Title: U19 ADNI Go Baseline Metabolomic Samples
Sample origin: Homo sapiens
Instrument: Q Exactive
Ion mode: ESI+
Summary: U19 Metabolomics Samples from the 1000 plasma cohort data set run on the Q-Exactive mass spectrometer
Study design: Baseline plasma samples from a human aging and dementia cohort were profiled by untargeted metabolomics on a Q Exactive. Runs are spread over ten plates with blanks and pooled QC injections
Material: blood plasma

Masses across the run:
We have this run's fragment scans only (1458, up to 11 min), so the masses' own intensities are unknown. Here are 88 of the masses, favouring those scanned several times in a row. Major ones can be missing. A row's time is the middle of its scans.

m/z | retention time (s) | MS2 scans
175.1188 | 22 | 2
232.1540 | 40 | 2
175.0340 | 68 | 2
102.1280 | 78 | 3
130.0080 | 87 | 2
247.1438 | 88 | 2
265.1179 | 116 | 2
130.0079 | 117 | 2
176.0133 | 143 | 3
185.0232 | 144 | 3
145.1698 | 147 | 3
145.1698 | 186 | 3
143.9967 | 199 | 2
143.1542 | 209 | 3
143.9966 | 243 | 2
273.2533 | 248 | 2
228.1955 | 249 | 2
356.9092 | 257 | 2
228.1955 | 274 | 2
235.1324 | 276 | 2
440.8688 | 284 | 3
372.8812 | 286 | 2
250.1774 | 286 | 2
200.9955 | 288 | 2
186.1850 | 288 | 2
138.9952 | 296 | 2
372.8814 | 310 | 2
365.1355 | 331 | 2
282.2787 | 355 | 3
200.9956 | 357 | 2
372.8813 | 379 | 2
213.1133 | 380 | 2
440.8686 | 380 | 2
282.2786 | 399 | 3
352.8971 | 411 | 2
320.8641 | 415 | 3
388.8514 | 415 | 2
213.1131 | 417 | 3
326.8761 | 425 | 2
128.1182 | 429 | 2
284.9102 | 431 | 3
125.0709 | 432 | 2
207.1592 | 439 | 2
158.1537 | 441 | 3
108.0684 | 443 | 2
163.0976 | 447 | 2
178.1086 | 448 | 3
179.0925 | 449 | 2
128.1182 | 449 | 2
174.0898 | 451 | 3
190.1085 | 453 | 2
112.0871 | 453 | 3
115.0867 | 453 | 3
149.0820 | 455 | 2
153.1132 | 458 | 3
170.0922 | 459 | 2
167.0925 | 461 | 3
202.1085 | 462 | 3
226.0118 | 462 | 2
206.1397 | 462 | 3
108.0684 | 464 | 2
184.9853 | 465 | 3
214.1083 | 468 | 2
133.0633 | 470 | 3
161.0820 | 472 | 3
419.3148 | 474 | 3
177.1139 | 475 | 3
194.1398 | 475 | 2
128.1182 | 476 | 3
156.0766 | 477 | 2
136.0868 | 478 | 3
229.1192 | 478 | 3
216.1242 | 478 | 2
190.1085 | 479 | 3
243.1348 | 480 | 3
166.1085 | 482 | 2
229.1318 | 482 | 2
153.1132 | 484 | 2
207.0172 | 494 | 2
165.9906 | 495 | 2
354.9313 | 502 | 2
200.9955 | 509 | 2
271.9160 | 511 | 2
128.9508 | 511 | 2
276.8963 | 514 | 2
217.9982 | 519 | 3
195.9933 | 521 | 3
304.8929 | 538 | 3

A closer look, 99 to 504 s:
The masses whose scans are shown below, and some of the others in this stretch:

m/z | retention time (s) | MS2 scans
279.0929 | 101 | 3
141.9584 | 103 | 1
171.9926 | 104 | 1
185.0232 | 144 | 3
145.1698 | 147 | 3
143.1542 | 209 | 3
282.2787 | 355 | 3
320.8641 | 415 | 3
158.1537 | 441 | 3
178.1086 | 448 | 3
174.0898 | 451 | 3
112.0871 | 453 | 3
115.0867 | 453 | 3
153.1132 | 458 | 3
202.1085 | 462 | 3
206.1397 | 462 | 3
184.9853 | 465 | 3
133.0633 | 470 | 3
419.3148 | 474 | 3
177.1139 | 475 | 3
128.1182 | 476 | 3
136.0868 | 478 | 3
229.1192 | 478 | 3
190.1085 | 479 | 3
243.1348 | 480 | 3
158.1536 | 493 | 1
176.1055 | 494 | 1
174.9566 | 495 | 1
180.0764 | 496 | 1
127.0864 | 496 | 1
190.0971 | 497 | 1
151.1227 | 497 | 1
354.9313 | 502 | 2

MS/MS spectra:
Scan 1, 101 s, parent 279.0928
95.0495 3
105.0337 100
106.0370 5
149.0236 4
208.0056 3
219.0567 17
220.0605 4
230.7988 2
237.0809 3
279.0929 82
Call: Ion formula C18H16OP+; adduct and structure open.

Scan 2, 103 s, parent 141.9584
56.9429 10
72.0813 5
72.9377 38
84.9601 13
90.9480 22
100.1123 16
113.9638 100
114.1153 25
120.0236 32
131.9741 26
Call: Reads as inorganic or metal-containing ion.

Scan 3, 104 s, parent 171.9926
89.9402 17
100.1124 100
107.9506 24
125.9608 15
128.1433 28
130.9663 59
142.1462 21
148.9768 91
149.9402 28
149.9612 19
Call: Reads as inorganic or metal-containing ion.

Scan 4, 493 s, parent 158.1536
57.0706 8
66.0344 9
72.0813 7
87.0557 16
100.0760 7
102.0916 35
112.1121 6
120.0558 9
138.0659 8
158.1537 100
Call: Likely formula C9H19NO ([M+H]+, ion C9H20NO+).

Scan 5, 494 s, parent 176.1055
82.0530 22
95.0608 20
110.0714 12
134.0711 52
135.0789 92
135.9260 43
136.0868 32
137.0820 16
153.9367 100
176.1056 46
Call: By mass alone: 137.0820 C6H9N4+, 136.0868 C7H10N3+, 134.0711 C7H8N3+, 110.0714 C5H8N3+.

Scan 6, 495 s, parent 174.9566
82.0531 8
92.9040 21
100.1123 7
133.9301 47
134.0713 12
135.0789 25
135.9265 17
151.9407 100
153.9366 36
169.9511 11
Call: Reads as inorganic or metal-containing ion. This scan alone may not settle the call.

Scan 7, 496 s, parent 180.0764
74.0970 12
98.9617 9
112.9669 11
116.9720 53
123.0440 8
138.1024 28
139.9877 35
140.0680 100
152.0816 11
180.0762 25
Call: Tentative composition C8H10N3O2+. This ion alone may not settle the call. Much of the strong signal is not assigned to this ion.

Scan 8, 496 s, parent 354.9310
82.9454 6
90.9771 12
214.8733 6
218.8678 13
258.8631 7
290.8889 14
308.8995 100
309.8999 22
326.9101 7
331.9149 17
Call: Reads as inorganic or metal-containing ion.

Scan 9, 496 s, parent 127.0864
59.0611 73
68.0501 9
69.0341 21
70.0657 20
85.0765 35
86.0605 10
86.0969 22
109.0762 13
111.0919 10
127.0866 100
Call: Likely formula C6H10N2O ([M+H]+, ion C6H11N2O+).
Annotated peaks:
- 127.0866 C6H11N2O+ precursor
- 109.0762 C6H9N2+
- 86.0605 C4H8NO+
- 85.0765 C4H9N2+
- 70.0657 C4H8N+
- 69.0341 C4H5O+
- 68.0501 C4H6N+
- 59.0611 C2H7N2+

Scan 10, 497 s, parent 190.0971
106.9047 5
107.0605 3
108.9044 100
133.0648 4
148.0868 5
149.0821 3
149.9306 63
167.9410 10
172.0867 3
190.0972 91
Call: Reads as inorganic or metal-containing ion. This scan alone may not settle the call.

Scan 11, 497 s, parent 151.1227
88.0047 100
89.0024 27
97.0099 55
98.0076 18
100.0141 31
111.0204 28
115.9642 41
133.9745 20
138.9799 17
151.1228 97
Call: Not annotated.

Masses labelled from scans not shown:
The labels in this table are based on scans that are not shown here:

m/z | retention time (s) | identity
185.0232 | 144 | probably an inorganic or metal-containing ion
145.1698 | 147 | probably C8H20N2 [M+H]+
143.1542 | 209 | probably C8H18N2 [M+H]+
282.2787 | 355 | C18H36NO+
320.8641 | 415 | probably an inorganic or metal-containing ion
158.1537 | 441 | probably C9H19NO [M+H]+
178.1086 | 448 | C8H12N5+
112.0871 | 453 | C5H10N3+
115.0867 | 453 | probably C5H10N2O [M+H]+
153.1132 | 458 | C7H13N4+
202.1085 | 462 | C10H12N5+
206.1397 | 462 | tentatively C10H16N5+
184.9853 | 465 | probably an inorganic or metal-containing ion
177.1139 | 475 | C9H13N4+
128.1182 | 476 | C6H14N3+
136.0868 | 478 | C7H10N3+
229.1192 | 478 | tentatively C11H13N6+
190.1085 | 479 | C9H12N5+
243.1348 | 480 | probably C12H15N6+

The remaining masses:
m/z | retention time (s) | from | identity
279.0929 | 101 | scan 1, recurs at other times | probably C18H16OP+ (perhaps background, or a peak's tail)
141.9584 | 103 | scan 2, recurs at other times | probably an inorganic or metal-containing ion (perhaps background, or a peak's tail)
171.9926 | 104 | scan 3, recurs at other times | probably an inorganic or metal-containing ion (perhaps background, or a peak's tail)
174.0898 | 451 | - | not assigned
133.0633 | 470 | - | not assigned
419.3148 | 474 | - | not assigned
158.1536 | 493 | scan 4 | probably C9H19NO [M+H]+
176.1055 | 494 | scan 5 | not assigned
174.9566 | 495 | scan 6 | probably an inorganic or metal-containing ion
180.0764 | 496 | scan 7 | tentatively C8H10N3O2+ (the spectrum may be mixed)
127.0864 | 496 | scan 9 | probably C6H10N2O [M+H]+
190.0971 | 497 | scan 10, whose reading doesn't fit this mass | not assigned
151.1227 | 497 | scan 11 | not assigned
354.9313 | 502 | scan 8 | probably an inorganic or metal-containing ion